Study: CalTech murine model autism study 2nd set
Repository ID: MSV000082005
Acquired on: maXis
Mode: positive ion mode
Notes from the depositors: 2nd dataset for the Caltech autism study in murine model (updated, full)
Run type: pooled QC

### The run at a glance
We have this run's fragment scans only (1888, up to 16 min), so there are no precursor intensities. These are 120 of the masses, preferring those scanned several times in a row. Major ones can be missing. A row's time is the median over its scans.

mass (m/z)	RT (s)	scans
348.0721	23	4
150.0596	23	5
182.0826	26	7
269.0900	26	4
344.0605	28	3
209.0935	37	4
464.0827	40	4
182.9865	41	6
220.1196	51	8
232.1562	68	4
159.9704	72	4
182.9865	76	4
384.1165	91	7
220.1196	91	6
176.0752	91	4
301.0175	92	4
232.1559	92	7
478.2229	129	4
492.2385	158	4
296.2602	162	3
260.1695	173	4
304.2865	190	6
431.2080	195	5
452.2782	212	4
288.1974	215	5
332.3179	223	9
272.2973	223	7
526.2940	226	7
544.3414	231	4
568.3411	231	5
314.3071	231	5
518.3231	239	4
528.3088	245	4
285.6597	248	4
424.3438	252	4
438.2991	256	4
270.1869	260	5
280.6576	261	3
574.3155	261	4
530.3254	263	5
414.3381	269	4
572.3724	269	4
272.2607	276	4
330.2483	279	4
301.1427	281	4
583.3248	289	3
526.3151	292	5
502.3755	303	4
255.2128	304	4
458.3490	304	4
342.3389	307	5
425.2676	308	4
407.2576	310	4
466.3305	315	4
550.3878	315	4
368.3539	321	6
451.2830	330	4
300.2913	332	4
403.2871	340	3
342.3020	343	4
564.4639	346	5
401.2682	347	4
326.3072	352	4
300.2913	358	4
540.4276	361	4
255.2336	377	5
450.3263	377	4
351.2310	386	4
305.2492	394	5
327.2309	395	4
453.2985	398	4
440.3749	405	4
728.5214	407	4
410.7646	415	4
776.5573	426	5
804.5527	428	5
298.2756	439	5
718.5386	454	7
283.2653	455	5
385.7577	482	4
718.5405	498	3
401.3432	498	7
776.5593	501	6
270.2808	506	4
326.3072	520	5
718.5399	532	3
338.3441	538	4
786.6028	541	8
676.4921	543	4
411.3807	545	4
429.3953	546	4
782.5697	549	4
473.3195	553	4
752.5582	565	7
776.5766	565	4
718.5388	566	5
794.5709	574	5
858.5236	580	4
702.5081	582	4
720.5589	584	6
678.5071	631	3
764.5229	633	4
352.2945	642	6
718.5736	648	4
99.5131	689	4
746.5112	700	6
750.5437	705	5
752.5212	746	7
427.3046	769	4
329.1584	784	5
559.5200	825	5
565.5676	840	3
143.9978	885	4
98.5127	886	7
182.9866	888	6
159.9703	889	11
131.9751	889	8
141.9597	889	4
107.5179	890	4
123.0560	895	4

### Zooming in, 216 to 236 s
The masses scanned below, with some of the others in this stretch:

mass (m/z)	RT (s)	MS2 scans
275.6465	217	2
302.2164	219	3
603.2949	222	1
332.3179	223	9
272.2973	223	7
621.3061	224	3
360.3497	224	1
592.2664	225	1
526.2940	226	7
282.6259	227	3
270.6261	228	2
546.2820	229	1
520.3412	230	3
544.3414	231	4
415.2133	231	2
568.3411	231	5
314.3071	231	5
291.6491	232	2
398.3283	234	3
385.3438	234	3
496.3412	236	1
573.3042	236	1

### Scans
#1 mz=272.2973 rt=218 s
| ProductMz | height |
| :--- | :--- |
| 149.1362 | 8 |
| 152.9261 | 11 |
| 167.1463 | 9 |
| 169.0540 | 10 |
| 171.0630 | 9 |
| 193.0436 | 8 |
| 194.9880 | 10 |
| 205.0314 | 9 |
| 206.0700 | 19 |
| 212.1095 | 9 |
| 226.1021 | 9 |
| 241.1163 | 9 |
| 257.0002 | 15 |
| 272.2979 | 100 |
Best ion formula, uncertain: C17H38NO+. This scan alone may not settle the call.

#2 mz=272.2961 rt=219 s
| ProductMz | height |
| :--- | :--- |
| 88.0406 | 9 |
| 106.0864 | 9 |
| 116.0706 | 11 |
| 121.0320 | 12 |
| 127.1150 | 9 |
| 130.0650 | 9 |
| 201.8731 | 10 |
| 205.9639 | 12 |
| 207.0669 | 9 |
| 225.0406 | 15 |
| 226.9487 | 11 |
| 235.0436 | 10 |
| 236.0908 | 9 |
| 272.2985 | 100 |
Best ion formula, uncertain: C17H38NO+. This scan alone may not settle the call.

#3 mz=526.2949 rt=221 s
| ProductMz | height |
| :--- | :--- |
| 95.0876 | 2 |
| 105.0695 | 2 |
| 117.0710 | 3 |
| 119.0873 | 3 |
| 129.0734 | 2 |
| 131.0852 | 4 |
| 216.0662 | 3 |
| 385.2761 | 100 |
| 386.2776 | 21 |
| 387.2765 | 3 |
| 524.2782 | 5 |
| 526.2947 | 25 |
Level 3: LPE 22:6 | C27H44NO7P | [M+H]+.
Peak assignments:
385.2761 C25H37O3+
526.2947 C27H45NO7P+ precursor

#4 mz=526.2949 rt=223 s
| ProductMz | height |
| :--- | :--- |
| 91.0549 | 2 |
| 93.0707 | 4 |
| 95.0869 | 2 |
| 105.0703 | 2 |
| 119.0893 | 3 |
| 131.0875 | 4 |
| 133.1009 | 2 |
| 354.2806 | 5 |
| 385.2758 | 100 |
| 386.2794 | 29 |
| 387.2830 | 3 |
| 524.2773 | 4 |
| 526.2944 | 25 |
lysophosphatidylethanolamine; LPE 22:6; C27H44NO7P; [M+H]+. Double-bond position and branching are not determined.
Peak assignments:
385.2758 C25H37O3+
526.2944 C27H45NO7P+ precursor

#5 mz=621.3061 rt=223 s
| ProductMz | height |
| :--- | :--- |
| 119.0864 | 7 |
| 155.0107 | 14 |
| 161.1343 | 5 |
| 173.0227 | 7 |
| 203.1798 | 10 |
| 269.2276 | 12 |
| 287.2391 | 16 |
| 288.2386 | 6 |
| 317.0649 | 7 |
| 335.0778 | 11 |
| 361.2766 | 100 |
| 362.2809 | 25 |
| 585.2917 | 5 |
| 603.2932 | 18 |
Probably LPI 20:4, C29H49O12P, as [M+H]+.
Peak assignments:
119.0864 C9H11+
155.0107 C3H8O5P+
161.1343 C12H17+
203.1798 C15H23+
269.2276 C20H29+
287.2391 C20H31O+
361.2766 C23H37O3+
603.2932 C29H48O11P+ (loss of H2O)

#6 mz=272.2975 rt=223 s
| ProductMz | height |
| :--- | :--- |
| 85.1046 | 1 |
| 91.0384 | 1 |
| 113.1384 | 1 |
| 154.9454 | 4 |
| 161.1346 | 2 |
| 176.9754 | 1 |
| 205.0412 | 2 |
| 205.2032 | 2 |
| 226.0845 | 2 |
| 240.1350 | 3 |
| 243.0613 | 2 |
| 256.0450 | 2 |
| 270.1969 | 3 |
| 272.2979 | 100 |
Best ion formula, uncertain: C17H38NO+. This scan alone may not settle the call.

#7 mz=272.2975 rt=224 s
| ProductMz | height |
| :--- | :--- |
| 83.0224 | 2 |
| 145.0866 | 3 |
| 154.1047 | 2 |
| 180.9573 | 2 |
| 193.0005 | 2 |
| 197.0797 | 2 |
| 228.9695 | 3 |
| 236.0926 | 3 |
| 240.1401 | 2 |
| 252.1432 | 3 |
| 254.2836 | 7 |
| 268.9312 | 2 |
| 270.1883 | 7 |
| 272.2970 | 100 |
Best ion formula, uncertain: C17H38NO+. This scan alone may not settle the call.

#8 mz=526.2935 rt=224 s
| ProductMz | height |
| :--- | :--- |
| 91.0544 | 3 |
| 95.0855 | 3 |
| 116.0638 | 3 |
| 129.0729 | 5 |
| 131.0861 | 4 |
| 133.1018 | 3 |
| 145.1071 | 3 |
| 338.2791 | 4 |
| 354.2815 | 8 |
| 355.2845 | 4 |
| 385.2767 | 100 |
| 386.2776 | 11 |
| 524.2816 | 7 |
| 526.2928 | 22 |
lysophosphatidylethanolamine; LPE 22:6; C27H44NO7P; [M+H]+. The chain is known only by its carbons and double bonds.
Peak assignments:
131.0861 C10H11+
385.2767 C25H37O3+
526.2928 C27H45NO7P+ precursor

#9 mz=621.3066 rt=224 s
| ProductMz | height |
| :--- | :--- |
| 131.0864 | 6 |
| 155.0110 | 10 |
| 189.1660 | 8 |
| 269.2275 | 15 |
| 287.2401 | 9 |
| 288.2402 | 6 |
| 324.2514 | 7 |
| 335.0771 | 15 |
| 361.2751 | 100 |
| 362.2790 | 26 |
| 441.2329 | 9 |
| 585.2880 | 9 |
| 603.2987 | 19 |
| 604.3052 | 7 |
Probably LPI 20:4, C29H49O12P, as [M+H]+.
Peak assignments:
131.0864 C10H11+
155.0110 C3H8O5P+
189.1660 C14H21+
269.2275 C20H29+
287.2401 C20H31O+
361.2751 C23H37O3+
585.2880 C29H46O10P+ (loss of 2 H2O)
603.2987 C29H48O11P+ (loss of H2O)

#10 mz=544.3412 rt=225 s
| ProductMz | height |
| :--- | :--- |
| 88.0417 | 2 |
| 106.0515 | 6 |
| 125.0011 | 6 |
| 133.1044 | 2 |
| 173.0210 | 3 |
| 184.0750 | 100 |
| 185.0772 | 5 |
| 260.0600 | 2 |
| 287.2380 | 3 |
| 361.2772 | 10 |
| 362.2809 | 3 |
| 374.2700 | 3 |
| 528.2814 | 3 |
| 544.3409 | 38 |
Ion C28H51NO7P+, likely [M+H]+ of C28H50NO7P; structure open. Likely class: Glycerophospholipids.
Peak assignments:
106.0515 C3H8NO3+
125.0011 C2H6O4P+
361.2772 C23H37O3+
544.3409 C28H51NO7P+ precursor

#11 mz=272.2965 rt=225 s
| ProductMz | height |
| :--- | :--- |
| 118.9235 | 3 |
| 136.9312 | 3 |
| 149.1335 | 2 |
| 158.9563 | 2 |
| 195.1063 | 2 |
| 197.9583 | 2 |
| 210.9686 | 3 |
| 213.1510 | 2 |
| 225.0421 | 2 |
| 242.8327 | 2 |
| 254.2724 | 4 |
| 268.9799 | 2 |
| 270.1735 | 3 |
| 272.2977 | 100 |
Best ion formula, uncertain: C17H38NO+. This scan alone may not settle the call.

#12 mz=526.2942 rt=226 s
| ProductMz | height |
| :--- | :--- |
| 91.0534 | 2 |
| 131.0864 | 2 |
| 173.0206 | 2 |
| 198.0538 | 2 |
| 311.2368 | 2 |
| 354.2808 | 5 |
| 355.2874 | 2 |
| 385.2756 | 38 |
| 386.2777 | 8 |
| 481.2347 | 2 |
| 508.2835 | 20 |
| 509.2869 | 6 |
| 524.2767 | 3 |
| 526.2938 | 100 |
Fragments are those of a lysophosphatidylethanolamine. Mass fits LPE 22:6, C27H44NO7P, as [M+H]+.
Peak assignments:
91.0534 C7H7+
131.0864 C10H11+
173.0206 C3H10O6P+
355.2874 C21H39O4+
385.2756 C25H37O3+
481.2347 C25H38O7P+ (loss of C2H7N)
508.2835 C27H43NO6P+ (loss of H2O)
526.2938 C27H45NO7P+ precursor

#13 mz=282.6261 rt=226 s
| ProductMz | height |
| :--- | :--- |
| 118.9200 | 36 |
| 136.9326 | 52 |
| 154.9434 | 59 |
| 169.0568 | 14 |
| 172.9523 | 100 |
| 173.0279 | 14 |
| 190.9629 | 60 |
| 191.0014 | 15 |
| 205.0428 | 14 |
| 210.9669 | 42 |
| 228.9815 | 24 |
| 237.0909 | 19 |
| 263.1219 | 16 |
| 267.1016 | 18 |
Reads as inorganic or metal-containing ion. This scan alone may not settle the call.

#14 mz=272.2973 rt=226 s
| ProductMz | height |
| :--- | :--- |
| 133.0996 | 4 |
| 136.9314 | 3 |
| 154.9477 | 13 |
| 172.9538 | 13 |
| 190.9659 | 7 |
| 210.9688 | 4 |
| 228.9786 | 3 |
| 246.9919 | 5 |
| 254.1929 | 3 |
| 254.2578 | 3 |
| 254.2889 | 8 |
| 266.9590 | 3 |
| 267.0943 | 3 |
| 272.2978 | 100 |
Best ion formula, uncertain: C17H38NO+. This scan alone may not settle the call.

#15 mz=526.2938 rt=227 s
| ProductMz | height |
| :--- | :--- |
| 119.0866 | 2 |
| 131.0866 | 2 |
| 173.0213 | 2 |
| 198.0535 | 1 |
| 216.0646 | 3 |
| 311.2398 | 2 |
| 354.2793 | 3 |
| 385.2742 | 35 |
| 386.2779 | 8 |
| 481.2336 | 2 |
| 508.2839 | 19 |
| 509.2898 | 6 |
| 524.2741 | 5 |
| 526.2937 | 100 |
lysophosphatidylethanolamine; LPE 22:6; C27H44NO7P; [M+H]+.
Peak assignments:
119.0866 C9H11+
131.0866 C10H11+
173.0213 C3H10O6P+
198.0535 C5H13NO5P+
481.2336 C25H38O7P+ (loss of C2H7N)
508.2839 C27H43NO6P+ (loss of H2O)
526.2937 C27H45NO7P+ precursor

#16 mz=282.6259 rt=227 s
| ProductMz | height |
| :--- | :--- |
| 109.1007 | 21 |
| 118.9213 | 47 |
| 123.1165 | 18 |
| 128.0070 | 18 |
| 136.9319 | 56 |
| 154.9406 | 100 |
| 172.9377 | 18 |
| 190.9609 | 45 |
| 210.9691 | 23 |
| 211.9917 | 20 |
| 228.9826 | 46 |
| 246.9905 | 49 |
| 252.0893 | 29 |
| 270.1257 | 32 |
Reads as inorganic or metal-containing ion. This scan alone may not settle the call.

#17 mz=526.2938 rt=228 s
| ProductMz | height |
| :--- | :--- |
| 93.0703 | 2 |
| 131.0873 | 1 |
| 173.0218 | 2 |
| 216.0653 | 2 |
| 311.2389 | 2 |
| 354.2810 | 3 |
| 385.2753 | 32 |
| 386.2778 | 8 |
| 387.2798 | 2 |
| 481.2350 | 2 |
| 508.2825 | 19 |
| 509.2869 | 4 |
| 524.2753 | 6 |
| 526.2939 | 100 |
lysophosphatidylethanolamine; LPE 22:6; C27H44NO7P; [M+H]+.
Peak assignments:
93.0703 C7H9+
131.0873 C10H11+
173.0218 C3H10O6P+
385.2753 C25H37O3+
481.2350 C25H38O7P+ (loss of C2H7N)
508.2825 C27H43NO6P+ (loss of H2O)
526.2939 C27H45NO7P+ precursor

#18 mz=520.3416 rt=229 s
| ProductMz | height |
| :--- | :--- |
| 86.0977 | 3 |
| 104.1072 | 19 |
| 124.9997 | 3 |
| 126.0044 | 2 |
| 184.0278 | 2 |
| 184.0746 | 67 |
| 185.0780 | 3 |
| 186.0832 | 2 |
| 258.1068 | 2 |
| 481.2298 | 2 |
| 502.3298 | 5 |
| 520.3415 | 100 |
Fragments are those of a lysophosphatidylcholine. Mass fits LPC 18:2, C26H50NO7P, as [M+H]+. Double-bond position and branching are not determined.
Peak assignments:
86.0977 C5H12N+
104.1072 C5H14NO+
124.9997 C2H6O4P+
502.3298 C26H49NO6P+ (loss of H2O)
520.3415 C26H51NO7P+ precursor

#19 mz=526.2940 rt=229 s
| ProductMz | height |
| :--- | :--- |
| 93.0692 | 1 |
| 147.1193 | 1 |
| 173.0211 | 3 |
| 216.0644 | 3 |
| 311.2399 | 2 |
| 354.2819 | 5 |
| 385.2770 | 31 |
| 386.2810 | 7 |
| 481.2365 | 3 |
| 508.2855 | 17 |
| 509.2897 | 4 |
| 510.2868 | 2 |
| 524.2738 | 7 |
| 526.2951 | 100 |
lysophosphatidylethanolamine; LPE 22:6; C27H44NO7P; [M+H]+. The chain is known only by its carbons and double bonds.
Peak assignments:
93.0692 C7H9+
147.1193 C11H15+
173.0211 C3H10O6P+
385.2770 C25H37O3+
481.2365 C25H38O7P+ (loss of C2H7N)
508.2855 C27H43NO6P+ (loss of H2O)
526.2951 C27H45NO7P+ precursor

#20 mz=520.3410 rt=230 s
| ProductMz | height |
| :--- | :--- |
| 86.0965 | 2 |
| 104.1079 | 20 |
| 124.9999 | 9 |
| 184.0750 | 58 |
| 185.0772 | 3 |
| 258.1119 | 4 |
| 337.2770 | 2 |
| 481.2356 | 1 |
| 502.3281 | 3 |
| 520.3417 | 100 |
Fragments are those of a lysophosphatidylcholine. Mass fits LPC 18:2, C26H50NO7P, as [M+H]+. Double-bond position and branching are not determined.
Peak assignments:
104.1079 C5H14NO+
124.9999 C2H6O4P+
502.3281 C26H49NO6P+ (loss of H2O)
520.3417 C26H51NO7P+ precursor

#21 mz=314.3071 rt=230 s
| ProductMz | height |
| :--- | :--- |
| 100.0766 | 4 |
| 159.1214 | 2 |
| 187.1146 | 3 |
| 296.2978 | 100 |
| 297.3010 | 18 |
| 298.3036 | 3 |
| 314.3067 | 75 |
Ion C19H40NO2+, likely [M+H]+ of C19H39NO2; structure open.
Peak assignments:
100.0766 C5H10NO+
296.2978 C19H38NO+ (loss of H2O)
314.3067 C19H40NO2+ precursor

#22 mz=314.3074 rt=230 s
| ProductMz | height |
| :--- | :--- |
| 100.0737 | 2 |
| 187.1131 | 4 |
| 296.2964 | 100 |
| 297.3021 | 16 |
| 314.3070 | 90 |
Ion C19H40NO2+, likely [M+H]+ of C19H39NO2; structure open.
Peak assignments:
296.2964 C19H38NO+ (loss of H2O)
314.3070 C19H40NO2+ precursor

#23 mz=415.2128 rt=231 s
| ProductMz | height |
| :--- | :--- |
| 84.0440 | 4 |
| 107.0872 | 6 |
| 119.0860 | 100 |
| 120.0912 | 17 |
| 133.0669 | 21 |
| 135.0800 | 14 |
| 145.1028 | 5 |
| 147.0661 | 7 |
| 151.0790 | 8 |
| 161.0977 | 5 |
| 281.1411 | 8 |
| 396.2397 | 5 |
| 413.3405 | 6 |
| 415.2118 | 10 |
Ion C24H31O6+, likely [M+H]+ of C24H30O6; structure open.
Structure candidates for C24H30O6 [M+H]+, most likely first:
Austinoneol, C=C1C2(C)CC3=C(C)C4(C=CC(=O)OC4(C)C)CCC3(C)C1(C(=O)OC)C(=O)C2O: 14%
other: 86%
Peak assignments:
107.0872 C8H11+
119.0860 C9H11+
133.0669 C9H9O+
135.0800 C9H11O+
145.1028 C11H13+
147.0661 C6H11O4+
161.0977 C11H13O+
281.1411 C15H21O5+
415.2118 C24H31O6+ precursor

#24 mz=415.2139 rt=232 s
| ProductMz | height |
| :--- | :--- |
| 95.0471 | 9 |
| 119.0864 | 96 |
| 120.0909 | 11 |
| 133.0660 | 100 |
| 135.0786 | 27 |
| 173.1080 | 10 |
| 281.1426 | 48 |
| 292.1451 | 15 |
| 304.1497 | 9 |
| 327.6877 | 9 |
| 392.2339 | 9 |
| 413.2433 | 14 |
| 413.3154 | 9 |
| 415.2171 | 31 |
Ion C24H31O6+, likely [M+H]+ of C24H30O6; structure open. This scan alone may not settle the call.
Structure candidates for C24H30O6 [M+H]+, most likely first:
Austinoneol, C=C1C2(C)CC3=C(C)C4(C=CC(=O)OC4(C)C)CCC3(C)C1(C(=O)OC)C(=O)C2O: 11%
other: 89%
Peak assignments:
119.0864 C9H11+
133.0660 C9H9O+
281.1426 C15H21O5+
415.2171 C24H31O6+ precursor

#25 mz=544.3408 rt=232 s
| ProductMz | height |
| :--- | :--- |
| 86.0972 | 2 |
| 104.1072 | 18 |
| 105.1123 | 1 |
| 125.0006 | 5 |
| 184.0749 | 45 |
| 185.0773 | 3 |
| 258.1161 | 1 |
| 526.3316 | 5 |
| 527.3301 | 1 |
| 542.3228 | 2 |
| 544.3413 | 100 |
lysophosphatidylcholine; LPC 20:4; C28H50NO7P; [M+H]+. The chain is known only by its carbons and double bonds.
Peak assignments:
104.1072 C5H14NO+
125.0006 C2H6O4P+
526.3316 C28H49NO6P+ (loss of H2O)
544.3413 C28H51NO7P+ precursor

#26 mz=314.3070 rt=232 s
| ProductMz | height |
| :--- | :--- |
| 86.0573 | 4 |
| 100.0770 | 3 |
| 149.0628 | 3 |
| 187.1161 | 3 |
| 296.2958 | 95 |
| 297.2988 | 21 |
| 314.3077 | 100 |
Ion C19H40NO2+, likely [M+H]+ of C19H39NO2; structure open. This scan alone may not settle the call.
Structure candidates for C19H39NO2 [M+H]+, most likely first:
12-hydroxy-N-methyloctadecanamide, CCCCCCC(O)CCCCCCCCCCC(=O)NC: 6%
3-hydroxy-N-methyloctadecanamide, CCCCCCCCCCCCCCCC(O)CC(=O)NC: 4%
other: 90%
Peak assignments:
296.2958 C19H38NO+ (loss of H2O)
314.3077 C19H40NO2+ precursor

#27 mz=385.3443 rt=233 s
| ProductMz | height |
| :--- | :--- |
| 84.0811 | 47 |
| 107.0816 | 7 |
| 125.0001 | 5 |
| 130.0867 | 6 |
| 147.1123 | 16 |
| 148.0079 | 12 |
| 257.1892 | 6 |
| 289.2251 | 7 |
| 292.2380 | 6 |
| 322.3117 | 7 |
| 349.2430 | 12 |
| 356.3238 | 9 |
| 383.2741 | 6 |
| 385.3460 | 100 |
Tentatively Lys-C16:0, CCCCCCCCCCCCCCCC(=O)NC(CCCCN)C(=O)O or a related isomer (C22H44N2O3, [M+H]+). Likely class: Carboxylic acids and derivatives.
Structure candidates for C22H44N2O3 [M+H]+, most likely first:
Lys-C16:0, CCCCCCCCCCCCCCCC(=O)NC(CCCCN)C(=O)O: 21%
2-amino-6-(hexadecanoylamino)hexanoic acid, CCCCCCCCCCCCCCCC(=O)NCCCCC(N)C(=O)O: 6%
other: 73%
Peak assignments:
84.0811 C5H10N+
107.0816 C3H11N2O2+
130.0867 C6H12NO2+
147.1123 C6H15N2O2+
257.1892 C13H25N2O3+
322.3117 C21H40NO+ (loss of CH5NO2)
385.3460 C22H45N2O3+ precursor

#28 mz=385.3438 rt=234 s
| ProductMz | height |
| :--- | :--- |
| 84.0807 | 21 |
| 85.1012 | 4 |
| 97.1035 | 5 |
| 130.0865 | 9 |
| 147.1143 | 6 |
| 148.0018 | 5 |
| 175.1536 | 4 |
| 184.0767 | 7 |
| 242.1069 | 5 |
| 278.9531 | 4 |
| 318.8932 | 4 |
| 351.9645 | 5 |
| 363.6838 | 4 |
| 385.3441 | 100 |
Low-mass fragments fit 97.1035 C7H13+, 85.1012 C6H13+, 84.0807 C5H10N+. Possible markers: 84.0807 (lysine or pipecolate immonium). Ranked ion formulas (unconfirmed): C22H45N2O3+, score 0.27. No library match.

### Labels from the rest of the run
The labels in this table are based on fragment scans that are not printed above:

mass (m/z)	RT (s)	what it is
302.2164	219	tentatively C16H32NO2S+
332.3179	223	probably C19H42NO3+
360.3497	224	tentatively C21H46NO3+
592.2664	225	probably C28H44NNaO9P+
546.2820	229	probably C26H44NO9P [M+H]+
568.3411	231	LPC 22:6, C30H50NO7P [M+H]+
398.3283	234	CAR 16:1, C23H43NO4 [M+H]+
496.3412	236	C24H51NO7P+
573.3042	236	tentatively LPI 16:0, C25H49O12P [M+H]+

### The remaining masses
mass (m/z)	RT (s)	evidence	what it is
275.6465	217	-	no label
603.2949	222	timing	probably [M+H-H2O]+ of the molecule that gives 621.3061 (likely LPI 20:4)
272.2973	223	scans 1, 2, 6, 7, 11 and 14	tentatively C17H38NO+
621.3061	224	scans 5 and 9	likely LPI 20:4, C29H49O12P [M+H]+
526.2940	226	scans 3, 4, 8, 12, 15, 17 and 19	LPE 22:6, C27H44NO7P [M+H]+
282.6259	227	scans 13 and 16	probably an inorganic or metal-containing ion
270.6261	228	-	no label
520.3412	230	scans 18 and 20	LPC 18:2, C26H50NO7P [M+H]+
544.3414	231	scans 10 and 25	LPC 20:4, C28H50NO7P [M+H]+
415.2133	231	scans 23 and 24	probably C24H30O6 [M+H]+
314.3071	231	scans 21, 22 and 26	probably C19H39NO2 [M+H]+
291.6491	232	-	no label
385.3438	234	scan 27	tentatively Lys-C16:0 or an isomer, C22H44N2O3 [M+H]+

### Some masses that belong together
- At 224 s, 2 masses probably come from one molecule, likely LPI 20:4 (C29H49O12P): 621.3061 [M+H]+ and 603.2949 [M+H-H2O]+.